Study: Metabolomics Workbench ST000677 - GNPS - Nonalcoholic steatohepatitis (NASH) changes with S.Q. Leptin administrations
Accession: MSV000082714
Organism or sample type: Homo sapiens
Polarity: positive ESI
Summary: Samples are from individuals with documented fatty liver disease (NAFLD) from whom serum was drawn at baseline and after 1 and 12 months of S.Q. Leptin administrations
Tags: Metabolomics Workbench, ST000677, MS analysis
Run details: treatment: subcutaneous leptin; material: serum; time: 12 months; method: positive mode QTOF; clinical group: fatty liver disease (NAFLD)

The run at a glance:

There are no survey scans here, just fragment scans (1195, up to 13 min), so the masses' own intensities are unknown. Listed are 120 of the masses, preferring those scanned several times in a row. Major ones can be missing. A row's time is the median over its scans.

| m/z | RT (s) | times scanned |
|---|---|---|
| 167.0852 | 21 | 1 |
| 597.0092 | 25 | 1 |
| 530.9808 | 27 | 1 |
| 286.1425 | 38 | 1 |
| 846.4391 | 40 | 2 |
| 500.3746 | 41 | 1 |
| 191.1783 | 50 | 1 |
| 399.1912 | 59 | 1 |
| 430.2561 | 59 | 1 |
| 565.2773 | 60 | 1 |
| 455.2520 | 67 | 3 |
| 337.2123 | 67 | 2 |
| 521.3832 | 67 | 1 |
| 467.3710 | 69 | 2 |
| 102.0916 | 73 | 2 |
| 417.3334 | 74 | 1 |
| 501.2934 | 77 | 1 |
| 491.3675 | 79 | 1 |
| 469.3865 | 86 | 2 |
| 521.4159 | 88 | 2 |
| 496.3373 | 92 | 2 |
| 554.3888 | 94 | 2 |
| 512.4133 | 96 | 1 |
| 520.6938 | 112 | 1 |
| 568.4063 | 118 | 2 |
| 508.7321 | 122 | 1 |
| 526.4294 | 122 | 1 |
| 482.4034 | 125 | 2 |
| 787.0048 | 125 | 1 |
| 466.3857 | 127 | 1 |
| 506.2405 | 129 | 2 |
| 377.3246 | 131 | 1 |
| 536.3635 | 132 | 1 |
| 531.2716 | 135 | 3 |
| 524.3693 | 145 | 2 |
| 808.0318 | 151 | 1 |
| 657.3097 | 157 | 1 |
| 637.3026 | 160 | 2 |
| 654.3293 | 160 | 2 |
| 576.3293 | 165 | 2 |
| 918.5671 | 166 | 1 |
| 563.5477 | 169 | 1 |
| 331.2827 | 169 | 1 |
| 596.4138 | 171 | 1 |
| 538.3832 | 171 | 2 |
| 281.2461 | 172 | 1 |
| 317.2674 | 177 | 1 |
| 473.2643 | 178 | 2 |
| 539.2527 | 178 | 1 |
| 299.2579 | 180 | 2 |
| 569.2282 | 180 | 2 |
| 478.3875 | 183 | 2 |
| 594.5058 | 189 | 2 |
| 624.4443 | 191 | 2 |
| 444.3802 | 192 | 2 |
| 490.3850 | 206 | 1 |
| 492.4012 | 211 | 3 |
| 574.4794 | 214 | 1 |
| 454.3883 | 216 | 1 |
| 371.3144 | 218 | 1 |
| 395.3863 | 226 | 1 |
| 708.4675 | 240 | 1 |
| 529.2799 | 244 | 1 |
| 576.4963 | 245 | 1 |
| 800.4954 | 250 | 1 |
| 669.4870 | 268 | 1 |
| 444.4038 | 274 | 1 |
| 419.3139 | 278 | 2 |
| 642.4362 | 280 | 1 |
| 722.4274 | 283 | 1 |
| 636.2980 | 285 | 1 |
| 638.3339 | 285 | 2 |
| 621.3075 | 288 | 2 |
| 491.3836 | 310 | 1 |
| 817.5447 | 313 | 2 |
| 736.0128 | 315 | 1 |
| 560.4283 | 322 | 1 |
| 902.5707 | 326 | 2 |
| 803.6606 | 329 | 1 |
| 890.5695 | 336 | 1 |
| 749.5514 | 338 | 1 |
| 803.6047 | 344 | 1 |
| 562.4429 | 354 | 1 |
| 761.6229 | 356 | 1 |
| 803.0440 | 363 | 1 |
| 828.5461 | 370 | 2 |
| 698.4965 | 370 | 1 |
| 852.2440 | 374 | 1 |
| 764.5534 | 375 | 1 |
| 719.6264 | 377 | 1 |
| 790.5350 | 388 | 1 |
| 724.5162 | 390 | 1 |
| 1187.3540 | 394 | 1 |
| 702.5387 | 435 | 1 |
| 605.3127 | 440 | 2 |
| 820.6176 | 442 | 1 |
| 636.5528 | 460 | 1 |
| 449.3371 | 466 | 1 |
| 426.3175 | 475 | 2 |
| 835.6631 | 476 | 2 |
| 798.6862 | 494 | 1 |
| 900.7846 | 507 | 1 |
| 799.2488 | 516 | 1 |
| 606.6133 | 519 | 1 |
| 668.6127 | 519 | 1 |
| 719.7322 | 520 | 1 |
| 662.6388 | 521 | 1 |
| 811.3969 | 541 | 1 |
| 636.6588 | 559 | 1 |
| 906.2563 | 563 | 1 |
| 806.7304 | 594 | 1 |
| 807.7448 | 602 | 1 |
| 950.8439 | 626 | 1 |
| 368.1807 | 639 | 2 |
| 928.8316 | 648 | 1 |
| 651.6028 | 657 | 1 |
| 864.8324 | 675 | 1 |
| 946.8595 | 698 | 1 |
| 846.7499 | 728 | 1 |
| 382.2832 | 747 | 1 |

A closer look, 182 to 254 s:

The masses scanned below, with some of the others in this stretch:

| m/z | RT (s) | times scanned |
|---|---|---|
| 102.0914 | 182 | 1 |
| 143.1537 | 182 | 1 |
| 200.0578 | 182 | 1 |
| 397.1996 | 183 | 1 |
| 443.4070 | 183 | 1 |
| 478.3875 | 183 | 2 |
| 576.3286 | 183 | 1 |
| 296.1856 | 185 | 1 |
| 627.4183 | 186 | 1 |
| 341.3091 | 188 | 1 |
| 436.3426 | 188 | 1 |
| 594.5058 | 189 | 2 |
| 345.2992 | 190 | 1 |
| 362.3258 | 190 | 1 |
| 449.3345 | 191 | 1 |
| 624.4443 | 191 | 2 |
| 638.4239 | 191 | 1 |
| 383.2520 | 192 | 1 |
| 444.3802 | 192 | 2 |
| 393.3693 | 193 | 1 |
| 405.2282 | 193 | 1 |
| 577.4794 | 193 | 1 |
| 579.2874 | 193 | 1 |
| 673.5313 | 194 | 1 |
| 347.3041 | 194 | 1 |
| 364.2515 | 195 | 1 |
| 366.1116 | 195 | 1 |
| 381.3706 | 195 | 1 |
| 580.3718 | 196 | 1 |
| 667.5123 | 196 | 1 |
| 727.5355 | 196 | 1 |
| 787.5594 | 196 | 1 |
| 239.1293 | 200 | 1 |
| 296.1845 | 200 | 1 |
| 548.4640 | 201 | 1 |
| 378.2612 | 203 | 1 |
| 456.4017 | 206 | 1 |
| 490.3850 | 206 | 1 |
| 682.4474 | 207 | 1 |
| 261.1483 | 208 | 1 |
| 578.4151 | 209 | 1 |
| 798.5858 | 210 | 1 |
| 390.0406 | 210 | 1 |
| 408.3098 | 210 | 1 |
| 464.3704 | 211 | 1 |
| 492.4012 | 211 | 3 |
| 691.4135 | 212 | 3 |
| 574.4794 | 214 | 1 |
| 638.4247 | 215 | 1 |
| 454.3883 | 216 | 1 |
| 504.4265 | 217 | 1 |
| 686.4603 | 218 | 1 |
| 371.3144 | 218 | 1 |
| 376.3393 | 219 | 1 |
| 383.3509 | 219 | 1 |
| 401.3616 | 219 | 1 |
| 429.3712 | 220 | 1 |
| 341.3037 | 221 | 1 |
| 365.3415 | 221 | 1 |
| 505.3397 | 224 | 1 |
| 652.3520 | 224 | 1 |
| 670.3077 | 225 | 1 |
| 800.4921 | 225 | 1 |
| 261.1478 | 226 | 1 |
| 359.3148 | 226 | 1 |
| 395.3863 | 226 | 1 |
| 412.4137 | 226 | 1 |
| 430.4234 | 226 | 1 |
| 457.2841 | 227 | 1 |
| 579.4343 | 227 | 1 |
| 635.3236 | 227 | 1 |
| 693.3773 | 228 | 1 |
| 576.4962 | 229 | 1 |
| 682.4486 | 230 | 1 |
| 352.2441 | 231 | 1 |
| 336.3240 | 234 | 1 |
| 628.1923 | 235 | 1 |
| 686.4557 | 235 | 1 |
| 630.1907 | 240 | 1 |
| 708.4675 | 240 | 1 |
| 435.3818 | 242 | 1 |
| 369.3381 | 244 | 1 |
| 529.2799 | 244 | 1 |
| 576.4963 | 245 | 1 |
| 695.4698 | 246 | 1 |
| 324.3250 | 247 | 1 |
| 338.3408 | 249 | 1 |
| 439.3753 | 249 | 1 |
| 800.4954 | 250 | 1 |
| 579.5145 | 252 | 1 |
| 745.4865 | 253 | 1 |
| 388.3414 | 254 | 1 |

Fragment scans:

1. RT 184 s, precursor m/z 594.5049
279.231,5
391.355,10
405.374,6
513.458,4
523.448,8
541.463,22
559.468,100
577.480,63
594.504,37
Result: C36H68NO5+; most likely C36H64O5 as [M+NH4]+. No structure assigned.
Peaks:
m/z 594.504 C36H68NO5+ (precursor)
m/z 577.480 C36H65O5+ (loss of NH3)
m/z 559.468 C36H63O4+ (loss of H2O + NH3)
m/z 541.463 C36H61O3+ (loss of 2 H2O + NH3)
m/z 523.448 C36H59O2+
m/z 405.374 C27H49O2+
m/z 391.355 C26H47O2+
m/z 279.231 C18H31O2+

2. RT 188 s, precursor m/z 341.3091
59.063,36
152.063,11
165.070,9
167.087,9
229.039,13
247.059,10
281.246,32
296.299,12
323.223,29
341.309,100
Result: No formula scored well. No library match.

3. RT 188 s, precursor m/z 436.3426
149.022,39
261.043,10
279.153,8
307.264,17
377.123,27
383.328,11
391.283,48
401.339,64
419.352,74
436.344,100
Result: Ion formula C26H46NO4+; adduct and structure open. A better scan would help confirm this.

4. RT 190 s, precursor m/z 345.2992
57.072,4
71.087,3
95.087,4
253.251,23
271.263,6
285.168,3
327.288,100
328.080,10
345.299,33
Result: A weak lead: MG 17:0, C20H40O4, [M+H]+.
Peaks:
m/z 345.299 C20H41O4+ (precursor)
m/z 327.288 C20H39O3+ (loss of H2O)
m/z 271.263 C17H35O2+ (loss of C3H6O2)
m/z 253.251 C17H33O+ (loss of C3H8O3)

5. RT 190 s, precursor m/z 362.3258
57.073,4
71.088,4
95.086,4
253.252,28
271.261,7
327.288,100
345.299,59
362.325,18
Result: Comes out with scan 4, and together they fit one molecule, C20H40O4, as [M+H]+ there and [M+NH4]+ here. Probably MG 17:0, C20H40O4, as [M+NH4]+.
Peaks:
m/z 362.325 C20H44NO4+ (precursor)
m/z 345.299 C20H41O4+ (loss of NH3)
m/z 327.288 C20H39O3+ (loss of H2O + NH3)
m/z 271.261 C17H35O2+ (loss of C3H9NO2)
m/z 253.252 C17H33O+
m/z 95.086 C7H11+

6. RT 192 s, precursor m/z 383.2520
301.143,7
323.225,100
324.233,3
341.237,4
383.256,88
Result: Tentative composition C20H40KO4+. Another ion of the same compound would help confirm this.

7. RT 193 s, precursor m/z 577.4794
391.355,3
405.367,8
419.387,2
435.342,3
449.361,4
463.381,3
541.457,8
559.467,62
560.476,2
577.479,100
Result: Appears at about the same time as scan 1, and the two masses fit one molecule, C36H64O5, as [M+NH4]+ there and [M+H]+ here. That would make the ion C36H65O5+.

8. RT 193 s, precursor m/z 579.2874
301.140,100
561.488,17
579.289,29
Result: Tentative composition C32H44NaO8+. A better scan would help confirm this.
Peaks:
m/z 579.289 C32H44NaO8+ (precursor)
m/z 301.140 C16H22NaO4+

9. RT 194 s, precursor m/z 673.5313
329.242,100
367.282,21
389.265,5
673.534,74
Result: Candidate ion formulas, none certain: C37H73N2O8+, score 0.12. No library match.

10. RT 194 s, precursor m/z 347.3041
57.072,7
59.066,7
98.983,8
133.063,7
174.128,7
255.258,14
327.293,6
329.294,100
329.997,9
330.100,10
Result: Tentative composition C20H41O4+. The selected precursor is its M+2 isotope peak.

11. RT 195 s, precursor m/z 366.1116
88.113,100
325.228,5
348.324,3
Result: By mass alone: 88.113 C5H14N+. Candidate ion formulas, none certain: C24H16NO3+, score 0.23. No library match.

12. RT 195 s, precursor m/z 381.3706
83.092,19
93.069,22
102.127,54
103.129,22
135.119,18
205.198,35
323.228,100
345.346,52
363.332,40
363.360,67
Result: Mass differences fit H2O to 363.360. By mass alone: 102.127 C6H16N+. No formula scored well. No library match.

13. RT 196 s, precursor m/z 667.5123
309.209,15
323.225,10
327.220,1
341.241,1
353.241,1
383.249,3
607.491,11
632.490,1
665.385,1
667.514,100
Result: Mass differences fit C2H4O2 to 607.491. Candidate ion formulas, none certain: C36H73N2NaO5P+, score 0.09. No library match.

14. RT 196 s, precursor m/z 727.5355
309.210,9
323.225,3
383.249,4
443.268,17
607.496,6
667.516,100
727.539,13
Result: Mass differences fit C2H4O2 to 667.516. Candidate ion formulas, none certain: C40H76N2O7P+, score 0.21. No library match.

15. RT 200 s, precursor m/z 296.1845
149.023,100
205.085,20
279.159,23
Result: [M+NH4]+ of C16H22O4; probably Dibutyl phthalate, CCCCOC(=O)c1ccccc1C(=O)OCCCC or a near isomer. Class: Benzene and substituted derivatives.
Ranked candidates for C16H22O4 [M+NH4]+:
Dibutyl phthalate, CCCCOC(=O)c1ccccc1C(=O)OCCCC: 0.45
Diisobutyl phthalate, CC(C)COC(=O)c1ccccc1C(=O)OCC(C)C: 0.03
none of these: 0.52
Peaks:
m/z 279.159 C16H23O4+ (loss of NH3)
m/z 149.023 C8H5O3+

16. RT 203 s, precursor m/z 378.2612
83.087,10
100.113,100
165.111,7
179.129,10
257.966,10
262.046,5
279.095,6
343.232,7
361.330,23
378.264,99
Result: Tentative composition C22H36NO4+.
Ranked candidates for C22H35NO4 [M+H]+:
CCCCCCCCOC(=O)c1ccccc1C(=O)OCCN(CC)CC: 0.16
none of these: 0.84
Peaks:
m/z 378.264 C22H36NO4+ (precursor)
m/z 165.111 C7H17O4+
m/z 100.113 C6H14N+
m/z 83.087 C6H11+

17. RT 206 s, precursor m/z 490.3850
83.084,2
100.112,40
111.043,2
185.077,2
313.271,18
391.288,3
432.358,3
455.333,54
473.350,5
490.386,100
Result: Tentative composition C30H52NO4+. A better scan would help confirm this.

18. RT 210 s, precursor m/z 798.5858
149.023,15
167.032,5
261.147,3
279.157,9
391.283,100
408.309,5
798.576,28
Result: C48H80NO8+; most likely C24H38O4 as [2M+NH4]+. No structure assigned. Another ion of the same compound would help confirm this.
Peaks:
m/z 408.309 C24H42NO4+
m/z 391.283 C24H39O4+
m/z 279.157 C16H23O4+
m/z 149.023 C8H5O3+

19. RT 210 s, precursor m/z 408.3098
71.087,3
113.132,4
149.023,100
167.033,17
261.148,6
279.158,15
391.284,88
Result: C24H42NO4+; most likely C24H38O4 as [M+NH4]+. No structure assigned.
Peaks:
m/z 391.284 C24H39O4+ (loss of NH3)
m/z 279.158 C16H23O4+
m/z 167.033 C8H7O4+
m/z 149.023 C8H5O3+

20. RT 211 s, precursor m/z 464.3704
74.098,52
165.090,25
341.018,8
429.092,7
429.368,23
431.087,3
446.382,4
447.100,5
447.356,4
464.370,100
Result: Tentative composition C28H50NO4+. A better scan would help confirm this.

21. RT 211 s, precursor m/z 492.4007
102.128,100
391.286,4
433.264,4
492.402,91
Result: Tentative composition C30H54NO4+.

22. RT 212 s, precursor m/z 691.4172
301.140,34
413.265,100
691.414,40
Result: Ion formula C40H60NaO8+; adduct and structure open. A better scan would help confirm this.
Peaks:
m/z 691.414 C40H60NaO8+ (precursor)
m/z 413.265 C24H38NaO4+
m/z 301.140 C16H22NaO4+

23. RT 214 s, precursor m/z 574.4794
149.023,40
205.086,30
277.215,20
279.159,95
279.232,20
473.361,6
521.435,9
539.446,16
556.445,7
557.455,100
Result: Tentative composition C36H64NO4+.
Peaks:
m/z 557.455 C36H61O4+ (loss of NH3)
m/z 539.446 C36H59O3+ (loss of H2O + NH3)
m/z 521.435 C36H57O2+ (loss of 2 H2O + NH3)
m/z 473.361 C30H49O4+
m/z 279.232 C18H31O2+
m/z 279.159 C16H23O4+
m/z 277.215 C18H29O2+
m/z 205.086 C12H13O3+
m/z 149.023 C8H5O3+

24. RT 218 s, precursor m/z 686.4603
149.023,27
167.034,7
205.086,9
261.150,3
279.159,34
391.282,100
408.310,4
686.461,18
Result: Tentative composition C40H64NO8+. Another ion of the same compound would help confirm this.
Peaks:
m/z 686.461 C40H64NO8+ (precursor)
m/z 391.282 C24H39O4+
m/z 279.159 C16H23O4+
m/z 205.086 C12H13O3+
m/z 167.034 C8H7O4+
m/z 149.023 C8H5O3+

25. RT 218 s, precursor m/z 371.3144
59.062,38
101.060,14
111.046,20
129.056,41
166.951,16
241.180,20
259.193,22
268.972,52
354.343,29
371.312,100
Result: Tentative composition C22H43O4+. A better scan would help confirm this.

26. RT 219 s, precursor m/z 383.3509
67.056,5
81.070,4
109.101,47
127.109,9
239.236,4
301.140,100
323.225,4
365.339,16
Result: Tentative composition C24H47O3+.

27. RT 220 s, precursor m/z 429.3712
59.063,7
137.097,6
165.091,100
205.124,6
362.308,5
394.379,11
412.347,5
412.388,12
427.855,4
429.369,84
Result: C29H49O2+; most likely C29H48O2 as [M+H]+. No structure assigned. Class: Prenol lipids. A better scan would help confirm this.
Ranked candidates for C29H48O2 [M+H]+:
Cc1c(C)c2c(c(C)c1O)CCC(C)(C=CCC(C)CCCC(C)CCCC(C)C)O2: 0.17
Cc1c(C)c2c(c(C)c1O)CCC(C)(CCCC(C)CCCC(C)CCC1CC1C)O2: 0.05
C=C(C)C(CCC(C)CCCC(C)C)CCC1(C)CCc2c(C)c(O)c(C)c(C)c2O1: 0.04
CCCCCCCCCCCCCC=CCC1(C)CCc2c(C)c(O)c(C)c(C)c2O1: 0.03
none of these: 0.71
Peaks:
m/z 429.369 C29H49O2+ (precursor)
m/z 165.091 C10H13O2+
m/z 137.097 C9H13O+

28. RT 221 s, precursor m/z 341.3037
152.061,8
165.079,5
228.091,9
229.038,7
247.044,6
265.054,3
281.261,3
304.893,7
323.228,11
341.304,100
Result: Tentative composition C21H41O3+. Another ion of the same compound would help confirm this.

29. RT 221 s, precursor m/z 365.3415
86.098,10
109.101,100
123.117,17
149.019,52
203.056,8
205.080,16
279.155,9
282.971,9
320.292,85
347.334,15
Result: By mass alone: 123.117 C9H15+, 109.101 C8H13+. No formula scored well. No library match.

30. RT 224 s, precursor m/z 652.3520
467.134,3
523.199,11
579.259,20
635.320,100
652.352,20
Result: Tentative composition C34H56NO7P2+.

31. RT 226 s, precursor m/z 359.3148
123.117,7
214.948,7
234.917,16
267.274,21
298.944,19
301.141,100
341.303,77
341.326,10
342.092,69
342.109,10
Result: Ion formula C21H43O4+; adduct and structure open.

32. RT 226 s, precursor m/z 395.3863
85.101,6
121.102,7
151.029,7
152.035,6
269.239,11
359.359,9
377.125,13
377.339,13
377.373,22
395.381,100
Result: By mass alone: 121.102 C9H13+, 85.101 C6H13+. No formula scored well. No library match.

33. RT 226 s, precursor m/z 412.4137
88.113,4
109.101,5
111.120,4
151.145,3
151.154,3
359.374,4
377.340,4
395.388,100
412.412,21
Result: Tentative composition C26H54NO2+. Another ion of the same compound would help confirm this.
Peaks:
m/z 412.412 C26H54NO2+ (precursor)
m/z 395.388 C26H51O2+ (loss of NH3)
m/z 109.101 C8H13+

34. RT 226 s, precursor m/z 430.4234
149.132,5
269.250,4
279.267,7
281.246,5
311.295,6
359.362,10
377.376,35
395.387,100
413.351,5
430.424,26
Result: C26H56NO3+; most likely C26H52O3 as [M+NH4]+. No structure assigned.
Ranked candidates for C26H52O3 [M+NH4]+:
16-hydroxyhexacosanoic acid, CCCCCCCCCCC(O)CCCCCCCCCCCCCCC(=O)O: 0.05
17-hydroxyhexacosanoic acid, CCCCCCCCCC(O)CCCCCCCCCCCCCCCC(=O)O: 0.04
15-hydroxyhexacosanoic acid, CCCCCCCCCCCC(O)CCCCCCCCCCCCCC(=O)O: 0.04
14-hydroxyhexacosanoic acid, CCCCCCCCCCCCC(O)CCCCCCCCCCCCC(=O)O: 0.04
20-hydroxyhexacosanoic acid, CCCCCCC(O)CCCCCCCCCCCCCCCCCCC(=O)O: 0.04
none of these: 0.79
Peaks:
m/z 430.424 C26H56NO3+ (precursor)
m/z 395.387 C26H51O2+ (loss of H2O + NH3)
m/z 377.376 C26H49O+ (loss of 2 H2O + NH3)
m/z 149.132 C11H17+

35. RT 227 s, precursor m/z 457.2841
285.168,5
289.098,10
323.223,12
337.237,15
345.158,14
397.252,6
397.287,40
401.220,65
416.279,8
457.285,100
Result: Candidate ion formulas, none certain: C30H37N2O2+, score 0.11. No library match.

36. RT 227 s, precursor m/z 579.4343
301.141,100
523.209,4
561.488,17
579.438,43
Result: Candidate ion formulas, none certain: C33H59N2O6+, score 0.10. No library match.

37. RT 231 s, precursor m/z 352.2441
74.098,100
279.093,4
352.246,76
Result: Tentative composition C20H34NO4+. A better scan would help confirm this.

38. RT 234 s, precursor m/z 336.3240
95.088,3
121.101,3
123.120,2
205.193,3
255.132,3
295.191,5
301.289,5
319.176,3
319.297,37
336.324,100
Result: Tentative composition C22H42NO+.
Peaks:
m/z 336.324 C22H42NO+ (precursor)
m/z 319.297 C22H39O+ (loss of NH3)
m/z 301.289 C22H37+ (loss of H2O + NH3)
m/z 205.193 C15H25+
m/z 121.101 C9H13+

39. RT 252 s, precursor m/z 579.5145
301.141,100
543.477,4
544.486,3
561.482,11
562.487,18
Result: Tentative composition C36H68NO4+. The selected precursor is its M+1 isotope peak.

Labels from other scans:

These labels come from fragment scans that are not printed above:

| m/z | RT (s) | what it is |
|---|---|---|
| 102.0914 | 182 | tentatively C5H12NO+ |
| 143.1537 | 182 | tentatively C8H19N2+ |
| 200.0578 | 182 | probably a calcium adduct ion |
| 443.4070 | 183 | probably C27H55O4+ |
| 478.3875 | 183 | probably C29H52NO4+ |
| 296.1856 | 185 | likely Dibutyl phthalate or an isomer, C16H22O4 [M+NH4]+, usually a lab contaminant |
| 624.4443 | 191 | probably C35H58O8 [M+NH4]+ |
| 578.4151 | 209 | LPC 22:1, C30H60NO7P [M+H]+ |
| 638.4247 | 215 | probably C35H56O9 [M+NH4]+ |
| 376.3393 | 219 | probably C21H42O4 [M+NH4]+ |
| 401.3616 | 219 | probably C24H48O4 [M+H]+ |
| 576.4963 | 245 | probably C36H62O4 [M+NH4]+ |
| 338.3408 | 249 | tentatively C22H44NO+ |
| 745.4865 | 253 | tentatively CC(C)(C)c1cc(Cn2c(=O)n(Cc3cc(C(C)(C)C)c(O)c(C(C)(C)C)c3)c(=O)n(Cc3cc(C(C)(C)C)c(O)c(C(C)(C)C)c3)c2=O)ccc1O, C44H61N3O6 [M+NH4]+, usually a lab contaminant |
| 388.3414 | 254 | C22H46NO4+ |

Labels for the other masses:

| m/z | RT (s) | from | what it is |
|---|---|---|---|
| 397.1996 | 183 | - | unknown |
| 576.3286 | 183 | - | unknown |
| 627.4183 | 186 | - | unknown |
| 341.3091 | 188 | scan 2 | unknown |
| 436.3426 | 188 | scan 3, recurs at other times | probably C26H46NO4+ (perhaps background, or a peak's tail) |
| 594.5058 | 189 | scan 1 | probably C36H64O5 [M+NH4]+ |
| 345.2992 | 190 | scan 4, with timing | probably [M+H]+ of the molecule that gives 362.3258 (likely MG 17:0) |
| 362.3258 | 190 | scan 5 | likely MG 17:0, C20H40O4 [M+NH4]+ |
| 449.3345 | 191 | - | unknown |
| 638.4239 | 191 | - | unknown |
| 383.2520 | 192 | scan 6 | tentatively C20H40KO4+ |
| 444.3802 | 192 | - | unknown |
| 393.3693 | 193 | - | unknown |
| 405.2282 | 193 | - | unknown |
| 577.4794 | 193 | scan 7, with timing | probably [M+H]+ of the molecule that gives 594.5058 (C36H64O5) |
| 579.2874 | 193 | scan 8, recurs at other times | tentatively C32H44NaO8+ (perhaps background, or a peak's tail) |
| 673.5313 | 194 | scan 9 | unknown |
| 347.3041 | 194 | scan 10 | perhaps an isotope peak of C20H41O4+ |
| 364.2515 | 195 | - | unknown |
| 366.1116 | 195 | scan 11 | unknown |
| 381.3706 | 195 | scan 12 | unknown |
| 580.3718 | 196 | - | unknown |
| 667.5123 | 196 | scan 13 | unknown |
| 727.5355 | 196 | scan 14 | unknown |
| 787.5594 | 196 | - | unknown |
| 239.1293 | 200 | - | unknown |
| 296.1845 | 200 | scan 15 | likely Dibutyl phthalate or an isomer, C16H22O4 [M+NH4]+, usually a lab contaminant |
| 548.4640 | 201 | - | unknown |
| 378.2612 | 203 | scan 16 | tentatively C22H36NO4+ |
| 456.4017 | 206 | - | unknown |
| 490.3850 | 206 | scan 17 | tentatively C30H52NO4+ |
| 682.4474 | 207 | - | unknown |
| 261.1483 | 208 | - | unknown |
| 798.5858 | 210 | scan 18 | probably C24H38O4 [2M+NH4]+ |
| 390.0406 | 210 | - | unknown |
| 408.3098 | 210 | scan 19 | probably C24H38O4 [M+NH4]+ |
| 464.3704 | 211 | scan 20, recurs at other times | tentatively C28H50NO4+ (perhaps background, or a peak's tail) |
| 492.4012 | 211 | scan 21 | tentatively C30H54NO4+ |
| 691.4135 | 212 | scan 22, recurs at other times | probably C40H60NaO8+ (perhaps background, or a peak's tail) |
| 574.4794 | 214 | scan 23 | tentatively C36H64NO4+ |
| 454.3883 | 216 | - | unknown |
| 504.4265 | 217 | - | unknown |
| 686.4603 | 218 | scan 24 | tentatively C40H64NO8+ |
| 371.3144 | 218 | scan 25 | tentatively C22H43O4+ |
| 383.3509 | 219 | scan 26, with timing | probably [M+H-H2O]+ of the molecule that gives 401.3616 (C24H48O4) |
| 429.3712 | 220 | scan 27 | probably C29H48O2 [M+H]+ |
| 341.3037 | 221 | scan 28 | tentatively C21H41O3+ |
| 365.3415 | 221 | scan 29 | unknown |
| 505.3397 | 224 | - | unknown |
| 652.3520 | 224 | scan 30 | tentatively C34H56NO7P2+ |
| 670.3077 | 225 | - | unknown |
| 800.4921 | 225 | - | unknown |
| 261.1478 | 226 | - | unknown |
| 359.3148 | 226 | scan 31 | probably C21H43O4+ |
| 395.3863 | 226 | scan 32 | unknown |
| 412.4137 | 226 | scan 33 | tentatively C26H54NO2+ |
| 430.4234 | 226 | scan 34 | probably C26H52O3 [M+NH4]+ |
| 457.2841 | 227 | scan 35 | unknown |
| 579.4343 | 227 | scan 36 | unknown |
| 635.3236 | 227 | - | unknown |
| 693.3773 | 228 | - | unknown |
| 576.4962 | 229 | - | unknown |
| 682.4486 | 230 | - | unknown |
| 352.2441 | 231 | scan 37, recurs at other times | tentatively C20H34NO4+ (perhaps background, or a peak's tail) |
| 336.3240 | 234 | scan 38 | tentatively C22H42NO+ |
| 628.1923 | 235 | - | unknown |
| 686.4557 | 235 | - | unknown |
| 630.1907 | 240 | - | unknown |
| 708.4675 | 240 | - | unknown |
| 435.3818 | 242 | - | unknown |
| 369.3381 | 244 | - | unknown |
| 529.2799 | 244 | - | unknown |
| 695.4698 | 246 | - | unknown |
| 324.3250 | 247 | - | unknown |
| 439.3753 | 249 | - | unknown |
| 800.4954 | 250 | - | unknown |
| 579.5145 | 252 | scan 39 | perhaps an isotope peak of C36H68NO4+ |

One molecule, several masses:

- At 189 s, 2 masses probably come from one molecule, C36H64O5: 594.5058 [M+NH4]+ and 577.4794 [M+H]+.
- At 190 s, 2 masses probably come from one molecule, likely MG 17:0 (C20H40O4): 362.3258 [M+NH4]+ and 345.2992 [M+H]+.
- At 219 s, 2 masses probably come from one molecule, C24H48O4: 401.3616 [M+H]+ and 383.3509 [M+H-H2O]+.